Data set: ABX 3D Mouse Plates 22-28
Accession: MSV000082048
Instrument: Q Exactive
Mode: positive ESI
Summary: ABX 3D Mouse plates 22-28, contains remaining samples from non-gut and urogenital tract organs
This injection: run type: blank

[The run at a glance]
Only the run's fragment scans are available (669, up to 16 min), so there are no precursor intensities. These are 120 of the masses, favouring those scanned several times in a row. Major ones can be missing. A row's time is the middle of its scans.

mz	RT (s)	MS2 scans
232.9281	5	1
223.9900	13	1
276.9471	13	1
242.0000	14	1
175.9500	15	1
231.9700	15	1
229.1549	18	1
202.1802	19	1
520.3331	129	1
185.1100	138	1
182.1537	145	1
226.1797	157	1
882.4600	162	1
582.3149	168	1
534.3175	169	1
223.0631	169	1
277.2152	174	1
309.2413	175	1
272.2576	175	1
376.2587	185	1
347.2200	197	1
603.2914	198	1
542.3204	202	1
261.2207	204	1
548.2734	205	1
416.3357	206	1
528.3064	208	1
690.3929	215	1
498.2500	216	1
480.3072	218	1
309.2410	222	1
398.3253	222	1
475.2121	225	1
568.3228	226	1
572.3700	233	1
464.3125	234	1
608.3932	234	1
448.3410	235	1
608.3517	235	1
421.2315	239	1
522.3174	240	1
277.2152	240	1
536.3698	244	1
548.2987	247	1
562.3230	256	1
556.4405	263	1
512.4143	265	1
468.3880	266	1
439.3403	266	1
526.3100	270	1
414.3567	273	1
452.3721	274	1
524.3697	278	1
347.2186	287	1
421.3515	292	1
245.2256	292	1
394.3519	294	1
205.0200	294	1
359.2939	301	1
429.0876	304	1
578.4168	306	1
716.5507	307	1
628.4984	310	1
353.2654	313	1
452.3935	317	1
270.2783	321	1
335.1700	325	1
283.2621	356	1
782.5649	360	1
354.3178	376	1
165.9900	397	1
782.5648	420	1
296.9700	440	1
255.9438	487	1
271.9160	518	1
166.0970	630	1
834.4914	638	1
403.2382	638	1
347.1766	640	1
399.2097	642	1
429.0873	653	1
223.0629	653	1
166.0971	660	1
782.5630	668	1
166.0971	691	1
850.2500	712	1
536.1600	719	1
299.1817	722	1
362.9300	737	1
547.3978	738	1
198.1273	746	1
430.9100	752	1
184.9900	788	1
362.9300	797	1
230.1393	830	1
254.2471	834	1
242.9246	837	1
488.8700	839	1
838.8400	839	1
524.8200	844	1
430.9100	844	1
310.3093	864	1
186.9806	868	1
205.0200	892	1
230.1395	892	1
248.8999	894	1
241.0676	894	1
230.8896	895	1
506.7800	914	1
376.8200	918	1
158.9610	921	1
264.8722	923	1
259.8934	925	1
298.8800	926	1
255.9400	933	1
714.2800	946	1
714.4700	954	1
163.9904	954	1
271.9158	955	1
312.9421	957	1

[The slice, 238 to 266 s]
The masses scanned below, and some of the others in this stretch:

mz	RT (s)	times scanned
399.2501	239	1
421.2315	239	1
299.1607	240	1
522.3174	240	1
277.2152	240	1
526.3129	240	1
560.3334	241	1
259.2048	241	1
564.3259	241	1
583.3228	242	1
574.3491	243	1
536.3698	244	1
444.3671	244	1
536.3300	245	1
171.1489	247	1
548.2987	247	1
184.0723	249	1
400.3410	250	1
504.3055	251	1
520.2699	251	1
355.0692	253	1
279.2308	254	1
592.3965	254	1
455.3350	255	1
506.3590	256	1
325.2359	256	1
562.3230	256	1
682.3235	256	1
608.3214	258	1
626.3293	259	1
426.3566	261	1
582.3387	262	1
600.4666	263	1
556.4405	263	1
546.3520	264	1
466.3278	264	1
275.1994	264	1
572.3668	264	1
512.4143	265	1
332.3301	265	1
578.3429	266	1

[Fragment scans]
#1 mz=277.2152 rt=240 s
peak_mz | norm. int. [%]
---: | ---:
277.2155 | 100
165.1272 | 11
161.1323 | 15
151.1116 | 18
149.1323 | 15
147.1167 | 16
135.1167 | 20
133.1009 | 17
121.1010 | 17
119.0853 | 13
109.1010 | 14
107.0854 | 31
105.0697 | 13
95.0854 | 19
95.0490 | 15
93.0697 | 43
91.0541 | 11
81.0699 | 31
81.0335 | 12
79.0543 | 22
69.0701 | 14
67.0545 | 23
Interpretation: The ion is C18H29O2+.
Fragment ions:
67.0545 = C5H7+
69.0701 = C5H9+
79.0543 = C6H7+
81.0335 = C5H5O+
81.0699 = C6H9+
91.0541 = C7H7+
93.0697 = C7H9+
95.0490 = C6H7O+
95.0854 = C7H11+
105.0697 = C8H9+
107.0854 = C8H11+
109.1010 = C8H13+
119.0853 = C9H11+
121.1010 = C9H13+
133.1009 = C10H13+
135.1167 = C10H15+
147.1167 = C11H15+
149.1323 = C11H17+
151.1116 = C10H15O+
161.1323 = C12H17+
165.1272 = C11H17O+
277.2155 = precursor

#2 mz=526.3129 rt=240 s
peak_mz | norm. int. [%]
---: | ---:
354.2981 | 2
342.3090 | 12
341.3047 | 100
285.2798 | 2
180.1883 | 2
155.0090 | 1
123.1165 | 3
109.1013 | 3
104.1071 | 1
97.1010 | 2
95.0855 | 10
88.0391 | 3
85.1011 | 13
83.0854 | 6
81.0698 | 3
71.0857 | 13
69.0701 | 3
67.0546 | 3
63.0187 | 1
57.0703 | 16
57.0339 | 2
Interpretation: The ion is C24H49NO9P+.
Fragment ions:
57.0703 = C4H9+
71.0857 = C5H11+
83.0854 = C6H11+
85.1011 = C6H13+
95.0855 = C7H11+
341.3047 = C21H41O3+

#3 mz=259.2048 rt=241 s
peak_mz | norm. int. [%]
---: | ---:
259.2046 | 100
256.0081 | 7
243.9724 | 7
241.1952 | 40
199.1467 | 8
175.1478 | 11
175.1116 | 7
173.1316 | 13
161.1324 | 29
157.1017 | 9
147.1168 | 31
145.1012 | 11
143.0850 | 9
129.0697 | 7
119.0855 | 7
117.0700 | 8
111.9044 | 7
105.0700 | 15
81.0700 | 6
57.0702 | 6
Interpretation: The ion is C18H27O+.
Fragment ions:
57.0702 = C4H9+
81.0700 = C6H9+
105.0700 = C8H9+
117.0700 = C9H9+
119.0855 = C9H11+
129.0697 = C10H9+
143.0850 = C11H11+
145.1012 = C11H13+
147.1168 = C11H15+
157.1017 = C12H13+
161.1324 = C12H17+ loss of C6H10O
173.1316 = C13H17+ loss of C5H10O
175.1116 = C12H15O+ loss of C6H12
175.1478 = C13H19+ loss of C5H8O
241.1952 = C18H25+ loss of H2O
259.2046 = precursor

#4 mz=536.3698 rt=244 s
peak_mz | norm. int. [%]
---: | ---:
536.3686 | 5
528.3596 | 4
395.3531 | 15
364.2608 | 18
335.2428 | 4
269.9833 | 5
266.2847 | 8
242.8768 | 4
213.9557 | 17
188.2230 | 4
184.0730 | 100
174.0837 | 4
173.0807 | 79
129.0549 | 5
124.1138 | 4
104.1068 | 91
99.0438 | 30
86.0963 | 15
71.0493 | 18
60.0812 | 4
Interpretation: The ion is C27H55NO7P+. Likely class: Glycerophospholipids.
Fragment ions:
60.0812 = C3H10N+
71.0493 = C4H7O+
86.0963 = C5H12N+
99.0438 = C5H7O2+
104.1068 = C5H14NO+
129.0549 = C6H9O3+
173.0807 = C8H13O4+
184.0730 = C5H15NO4P+
266.2847 = C18H36N+
364.2608 = C18H39NO4P+
395.3531 = C25H47O3+
536.3686 = precursor

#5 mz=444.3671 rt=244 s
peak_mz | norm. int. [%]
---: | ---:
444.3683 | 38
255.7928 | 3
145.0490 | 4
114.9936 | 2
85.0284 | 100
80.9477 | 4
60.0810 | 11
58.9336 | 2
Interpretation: Lipid: CAR 18:0;O (C25H49NO5, [M+H]+).
Fragment ions:
60.0810 = C3H10N+
85.0284 = C4H5O2+
444.3683 = precursor

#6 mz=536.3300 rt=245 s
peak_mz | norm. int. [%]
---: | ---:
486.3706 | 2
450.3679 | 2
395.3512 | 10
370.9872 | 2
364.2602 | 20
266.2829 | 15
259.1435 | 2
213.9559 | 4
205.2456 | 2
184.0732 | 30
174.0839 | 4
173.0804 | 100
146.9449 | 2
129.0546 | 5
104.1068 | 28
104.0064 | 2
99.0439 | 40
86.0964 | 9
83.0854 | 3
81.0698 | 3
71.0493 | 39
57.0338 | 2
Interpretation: The ion is C26H51NO8P+. Likely class: Glycerophospholipids.
Fragment ions:
71.0493 = C4H7O+
86.0964 = C5H12N+
99.0439 = C5H7O2+
104.1068 = C5H14NO+
129.0546 = C6H9O3+
173.0804 = C8H13O4+
184.0732 = C5H15NO4P+
266.2829 = C18H36N+
364.2602 = C18H39NO4P+
395.3512 = C25H47O3+

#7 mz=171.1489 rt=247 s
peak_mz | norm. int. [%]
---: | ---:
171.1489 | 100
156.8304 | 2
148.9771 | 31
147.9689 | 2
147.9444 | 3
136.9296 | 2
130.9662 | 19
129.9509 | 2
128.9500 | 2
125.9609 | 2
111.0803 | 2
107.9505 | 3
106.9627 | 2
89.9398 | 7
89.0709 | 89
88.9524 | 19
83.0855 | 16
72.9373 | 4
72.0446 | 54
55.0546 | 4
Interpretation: The ion is C9H19N2O+.
Chance of each structure for C9H18N2O [M+H]+:
19% 3-Cyclohexyl-1,1-dimethylurea, CN(C)C(=O)NC1CCCCC1
81% something else
Fragment ions:
72.0446 = C3H6NO+ loss of C6H13N
83.0855 = C6H11+ loss of C3H8N2O
89.0709 = C3H9N2O+ loss of C6H10
171.1489 = precursor

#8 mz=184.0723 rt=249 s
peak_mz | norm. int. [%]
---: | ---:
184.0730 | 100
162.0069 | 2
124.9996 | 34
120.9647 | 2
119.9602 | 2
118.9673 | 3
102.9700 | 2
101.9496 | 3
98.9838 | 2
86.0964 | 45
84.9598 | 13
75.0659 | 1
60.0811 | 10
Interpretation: The ion is C5H15NO4P+.
Fragment ions:
60.0811 = C3H10N+
86.0964 = C5H12N+ loss of H3PO4
124.9996 = C2H6O4P+ loss of C3H9N
184.0730 = precursor

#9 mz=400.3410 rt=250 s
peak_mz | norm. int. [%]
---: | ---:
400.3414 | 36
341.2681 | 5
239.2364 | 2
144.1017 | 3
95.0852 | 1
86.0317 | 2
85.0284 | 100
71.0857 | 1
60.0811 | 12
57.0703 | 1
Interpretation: The ion is C23H46NO4+. Likely class: Fatty Acyls.
Fragment ions:
60.0811 = C3H10N+
85.0284 = C4H5O2+
341.2681 = C20H37O4+ loss of C3H9N
400.3414 = precursor

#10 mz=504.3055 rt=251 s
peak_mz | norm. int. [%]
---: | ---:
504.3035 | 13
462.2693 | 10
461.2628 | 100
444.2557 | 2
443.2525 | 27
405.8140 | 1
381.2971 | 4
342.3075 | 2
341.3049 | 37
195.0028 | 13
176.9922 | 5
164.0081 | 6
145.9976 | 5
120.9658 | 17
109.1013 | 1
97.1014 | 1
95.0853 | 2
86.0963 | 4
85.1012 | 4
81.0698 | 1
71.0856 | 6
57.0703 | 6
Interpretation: [M+Na]+ of LPE 18:0, C23H48NO7P; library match, given at the level the spectrum supports. Belongs to lysophosphatidylethanolamine.
Fragment ions:
145.9976 = C2H6NNaO3P+
164.0081 = C2H8NNaO4P+
176.9922 = C3H7NaO5P+
195.0028 = C3H9NaO6P+
341.3049 = C21H41O3+
381.2971 = C21H42NaO4+
443.2525 = C21H41NaO6P+ loss of C2H7NO
461.2628 = C21H43NaO7P+ loss of C2H5N
504.3035 = precursor

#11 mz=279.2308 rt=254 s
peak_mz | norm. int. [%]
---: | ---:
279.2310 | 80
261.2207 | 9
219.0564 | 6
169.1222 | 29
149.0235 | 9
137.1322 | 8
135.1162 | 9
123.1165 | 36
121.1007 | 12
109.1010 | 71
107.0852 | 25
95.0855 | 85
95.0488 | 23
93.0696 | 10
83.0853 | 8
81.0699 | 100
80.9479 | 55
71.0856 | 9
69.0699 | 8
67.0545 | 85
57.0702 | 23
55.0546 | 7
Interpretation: The ion is C18H31O2+. Likely class: Fatty Acyls.
Fragment ions:
55.0546 = C4H7+
57.0702 = C4H9+
67.0545 = C5H7+
69.0699 = C5H9+
71.0856 = C5H11+
81.0699 = C6H9+
83.0853 = C6H11+
93.0696 = C7H9+
95.0488 = C6H7O+
95.0855 = C7H11+
107.0852 = C8H11+
109.1010 = C8H13+
121.1007 = C9H13+
123.1165 = C9H15+
135.1162 = C10H15+
137.1322 = C10H17+
169.1222 = C10H17O2+
261.2207 = C18H29O+ loss of H2O
279.2310 = precursor

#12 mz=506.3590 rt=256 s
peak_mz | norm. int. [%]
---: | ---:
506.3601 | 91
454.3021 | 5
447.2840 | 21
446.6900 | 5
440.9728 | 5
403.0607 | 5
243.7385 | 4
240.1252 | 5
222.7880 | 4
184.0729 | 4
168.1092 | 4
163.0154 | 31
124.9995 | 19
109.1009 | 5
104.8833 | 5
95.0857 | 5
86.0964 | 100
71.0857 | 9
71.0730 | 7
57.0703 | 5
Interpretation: The ion is C26H53NO6P+. Likely class: Glycerophospholipids.
Fragment ions:
57.0703 = C4H9+
71.0857 = C5H11+
86.0964 = C5H12N+
95.0857 = C7H11+
109.1009 = C8H13+
124.9995 = C2H6O4P+
163.0154 = C5H8O4P+
184.0729 = C5H15NO4P+
506.3601 = precursor

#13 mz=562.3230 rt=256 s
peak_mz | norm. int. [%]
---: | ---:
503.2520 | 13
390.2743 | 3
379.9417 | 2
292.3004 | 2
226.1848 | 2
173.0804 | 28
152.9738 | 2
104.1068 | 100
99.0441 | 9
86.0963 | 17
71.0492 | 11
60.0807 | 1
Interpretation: Neutral losses: C3H9N to 503.2520. Small ions: 104.1068 C5H14NO+, 99.0441 C5H7O2+, 86.0963 C5H12N+, 71.0492 C4H7O+. Possible markers: 104.1068 (choline), 86.0963 (leucine or isoleucine immonium).

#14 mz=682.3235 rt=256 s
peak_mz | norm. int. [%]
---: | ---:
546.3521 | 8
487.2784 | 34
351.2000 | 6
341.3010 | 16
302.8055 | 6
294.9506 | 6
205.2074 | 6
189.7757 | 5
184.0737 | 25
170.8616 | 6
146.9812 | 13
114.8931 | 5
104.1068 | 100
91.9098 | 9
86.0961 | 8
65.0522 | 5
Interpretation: Small ions: 104.1068 C5H14NO+, 86.0961 C5H12N+. Possible markers: 104.1068 (choline).

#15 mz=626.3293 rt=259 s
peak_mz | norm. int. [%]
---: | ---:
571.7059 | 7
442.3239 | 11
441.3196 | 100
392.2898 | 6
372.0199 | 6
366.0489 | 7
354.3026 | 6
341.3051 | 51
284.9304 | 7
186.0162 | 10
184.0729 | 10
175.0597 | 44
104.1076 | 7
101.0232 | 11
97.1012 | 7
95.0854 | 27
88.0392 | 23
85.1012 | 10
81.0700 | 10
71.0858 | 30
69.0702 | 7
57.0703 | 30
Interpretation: Tentative composition C28H53NO12P+.
Fragment ions:
57.0703 = C4H9+
69.0702 = C5H9+
71.0858 = C5H11+
81.0700 = C6H9+
85.1012 = C6H13+
88.0392 = C3H6NO2+
95.0854 = C7H11+
97.1012 = C7H13+
101.0232 = C4H5O3+
104.1076 = C5H14NO+
175.0597 = C7H11O5+
184.0729 = C5H15NO4P+
186.0162 = C3H9NO6P+
341.3051 = C21H41O3+
441.3196 = C25H45O6+

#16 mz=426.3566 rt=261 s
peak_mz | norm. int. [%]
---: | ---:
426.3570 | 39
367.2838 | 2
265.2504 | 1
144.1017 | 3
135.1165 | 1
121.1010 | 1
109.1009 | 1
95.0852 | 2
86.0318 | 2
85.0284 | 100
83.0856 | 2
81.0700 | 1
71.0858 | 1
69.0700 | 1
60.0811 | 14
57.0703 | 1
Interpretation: The ion is C25H48NO4+. Likely class: Fatty Acyls.
Fragment ions:
60.0811 = C3H10N+
85.0284 = C4H5O2+
426.3570 = precursor

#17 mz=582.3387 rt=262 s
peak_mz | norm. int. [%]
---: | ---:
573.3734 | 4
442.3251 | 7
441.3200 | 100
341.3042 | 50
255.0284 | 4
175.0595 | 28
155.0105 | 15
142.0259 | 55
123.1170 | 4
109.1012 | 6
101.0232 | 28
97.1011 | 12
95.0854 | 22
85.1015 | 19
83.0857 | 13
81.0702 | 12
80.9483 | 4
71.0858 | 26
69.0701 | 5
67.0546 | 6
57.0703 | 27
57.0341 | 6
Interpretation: Tentatively the lipid PE 22:1;O2 (C27H52NO10P, [M+H]+).
Fragment ions:
57.0341 = C3H5O+
57.0703 = C4H9+
67.0546 = C5H7+
69.0701 = C5H9+
71.0858 = C5H11+
81.0702 = C6H9+
83.0857 = C6H11+
85.1015 = C6H13+
95.0854 = C7H11+
97.1011 = C7H13+
101.0232 = C4H5O3+
109.1012 = C8H13+
142.0259 = C2H9NO4P+
155.0105 = C3H8O5P+
175.0595 = C7H11O5+
341.3042 = C21H41O3+
441.3200 = C25H45O6+

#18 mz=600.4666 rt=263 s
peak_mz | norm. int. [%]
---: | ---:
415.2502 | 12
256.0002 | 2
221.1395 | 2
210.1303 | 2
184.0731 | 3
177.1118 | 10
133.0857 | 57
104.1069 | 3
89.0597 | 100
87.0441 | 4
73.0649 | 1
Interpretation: Likely Polidocanol, CCCCCCCCCCCCOCCOCCOCCOCCOCCOCCOCCOCCOCCO or a close isomer (C30H62O10, [M+NH4]+).
Fragment ions:
89.0597 = C4H9O2+
133.0857 = C6H13O3+
177.1118 = C8H17O4+

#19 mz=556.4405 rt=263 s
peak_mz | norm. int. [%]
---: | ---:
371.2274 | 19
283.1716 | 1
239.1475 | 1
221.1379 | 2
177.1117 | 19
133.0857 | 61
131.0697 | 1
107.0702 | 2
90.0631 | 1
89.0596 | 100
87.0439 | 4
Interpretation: Likely Octaethylene glycol monododecyl ether, CCCCCCCCCCCCOCCOCCOCCOCCOCCOCCOCCOCCO or a close isomer (C28H58O9, [M+NH4]+). Likely class: Organooxygen compounds.
Fragment ions:
89.0596 = C4H9O2+
133.0857 = C6H13O3+
177.1117 = C8H17O4+
371.2274 = C16H35O9+

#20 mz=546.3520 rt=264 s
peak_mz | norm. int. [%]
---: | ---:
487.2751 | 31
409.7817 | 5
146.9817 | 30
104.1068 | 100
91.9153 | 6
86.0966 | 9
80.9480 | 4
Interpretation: Tentatively the lipid LPC 18:0 (C26H54NO7P, [M+Na]+).
Fragment ions:
86.0966 = C5H12N+
104.1068 = C5H14NO+
146.9817 = C2H5NaO4P+

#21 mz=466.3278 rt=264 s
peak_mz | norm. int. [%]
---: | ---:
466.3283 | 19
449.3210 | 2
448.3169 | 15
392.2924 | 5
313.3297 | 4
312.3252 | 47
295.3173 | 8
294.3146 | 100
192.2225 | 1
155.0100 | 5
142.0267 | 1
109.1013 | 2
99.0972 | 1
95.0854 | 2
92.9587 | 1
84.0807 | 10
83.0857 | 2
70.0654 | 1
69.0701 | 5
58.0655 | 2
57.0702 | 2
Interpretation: C23H49NO6P+; most likely C23H48NO6P as [M+H]+. No structure assigned. Likely class: Glycerophospholipids.
Fragment ions:
69.0701 = C5H9+
84.0807 = C5H10N+
155.0100 = C3H8O5P+
294.3146 = C20H40N+
312.3252 = C20H42NO+
392.2924 = C20H43NO4P+ loss of C3H6O2
448.3169 = C23H47NO5P+ loss of H2O
466.3283 = precursor

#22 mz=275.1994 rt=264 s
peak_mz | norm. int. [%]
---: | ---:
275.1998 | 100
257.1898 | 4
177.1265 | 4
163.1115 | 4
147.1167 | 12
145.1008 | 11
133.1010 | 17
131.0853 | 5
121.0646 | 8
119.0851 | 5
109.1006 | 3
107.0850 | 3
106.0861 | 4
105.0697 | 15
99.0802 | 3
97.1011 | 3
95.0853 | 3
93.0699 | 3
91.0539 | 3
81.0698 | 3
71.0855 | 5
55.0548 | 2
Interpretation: The ion is C18H27O2+.
Fragment ions:
55.0548 = C4H7+
71.0855 = C5H11+
81.0698 = C6H9+
91.0539 = C7H7+
93.0699 = C7H9+
95.0853 = C7H11+
97.1011 = C7H13+
99.0802 = C6H11O+
105.0697 = C8H9+
107.0850 = C8H11+
109.1006 = C8H13+
119.0851 = C9H11+
121.0646 = C8H9O+
131.0853 = C10H11+
133.1010 = C10H13+
145.1008 = C11H13+
147.1167 = C11H15+
163.1115 = C11H15O+
177.1265 = C12H17O+ loss of C6H10O
257.1898 = C18H25O+ loss of H2O
275.1998 = precursor

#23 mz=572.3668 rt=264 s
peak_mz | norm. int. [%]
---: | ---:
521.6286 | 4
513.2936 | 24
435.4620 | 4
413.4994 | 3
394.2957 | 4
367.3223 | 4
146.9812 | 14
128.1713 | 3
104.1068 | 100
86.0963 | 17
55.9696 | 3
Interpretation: C28H56NNaO7P+; most likely C28H56NO7P as [M+Na]+. No structure assigned. Likely class: Glycerophospholipids.
Fragment ions:
86.0963 = C5H12N+
104.1068 = C5H14NO+
146.9812 = C2H5NaO4P+
513.2936 = C25H47NaO7P+ loss of C3H9N

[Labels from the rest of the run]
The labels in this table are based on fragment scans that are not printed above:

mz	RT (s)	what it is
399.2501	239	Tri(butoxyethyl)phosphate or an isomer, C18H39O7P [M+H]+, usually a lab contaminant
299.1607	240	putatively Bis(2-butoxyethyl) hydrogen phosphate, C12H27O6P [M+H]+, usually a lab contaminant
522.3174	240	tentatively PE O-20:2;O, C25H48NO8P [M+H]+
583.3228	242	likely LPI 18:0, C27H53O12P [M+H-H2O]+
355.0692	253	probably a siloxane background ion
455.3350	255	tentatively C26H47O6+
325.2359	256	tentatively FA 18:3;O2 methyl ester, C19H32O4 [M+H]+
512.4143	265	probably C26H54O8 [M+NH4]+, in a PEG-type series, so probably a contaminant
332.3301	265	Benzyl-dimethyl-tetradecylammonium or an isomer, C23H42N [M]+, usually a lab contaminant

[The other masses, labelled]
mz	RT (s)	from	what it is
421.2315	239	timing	probably [M+Na]+ of the molecule that gives 399.2501 (Tri(butoxyethyl)phosphate or an isomer), usually a lab contaminant
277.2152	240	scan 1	C18H29O2+
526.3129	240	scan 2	C24H49NO9P+
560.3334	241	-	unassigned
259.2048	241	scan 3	C18H27O+
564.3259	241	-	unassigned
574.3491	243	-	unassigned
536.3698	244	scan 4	C27H55NO7P+
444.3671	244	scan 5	CAR 18:0;O, C25H49NO5 [M+H]+
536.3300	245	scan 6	C26H51NO8P+
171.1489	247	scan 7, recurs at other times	C9H19N2O+ (perhaps background, or a peak's tail)
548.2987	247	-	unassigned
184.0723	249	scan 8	C5H15NO4P+
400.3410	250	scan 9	C23H46NO4+
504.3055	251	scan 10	putatively LPE 18:0, C23H48NO7P [M+Na]+
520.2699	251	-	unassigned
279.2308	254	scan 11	C18H31O2+
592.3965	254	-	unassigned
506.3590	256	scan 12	C26H53NO6P+
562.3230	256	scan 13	unassigned
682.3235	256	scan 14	unassigned
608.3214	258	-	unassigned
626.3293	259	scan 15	tentatively C28H53NO12P+
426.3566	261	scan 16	C25H48NO4+
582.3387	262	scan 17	tentatively PE 22:1;O2, C27H52NO10P [M+H]+
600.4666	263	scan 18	likely Polidocanol or an isomer, C30H62O10 [M+NH4]+, usually a lab contaminant
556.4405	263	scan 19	likely Octaethylene glycol monododecyl ether or an isomer, C28H58O9 [M+NH4]+, usually a lab contaminant
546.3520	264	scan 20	tentatively LPC 18:0, C26H54NO7P [M+Na]+
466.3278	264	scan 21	probably C23H48NO6P [M+H]+
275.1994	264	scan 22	C18H27O2+
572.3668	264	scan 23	probably C28H56NO7P [M+Na]+
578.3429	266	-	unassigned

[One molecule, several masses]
- At 239 s, 2 masses probably come from one molecule, Tri(butoxyethyl)phosphate or an isomer (C18H39O7P), usually a lab contaminant: 399.2501 [M+H]+ and 421.2315 [M+Na]+.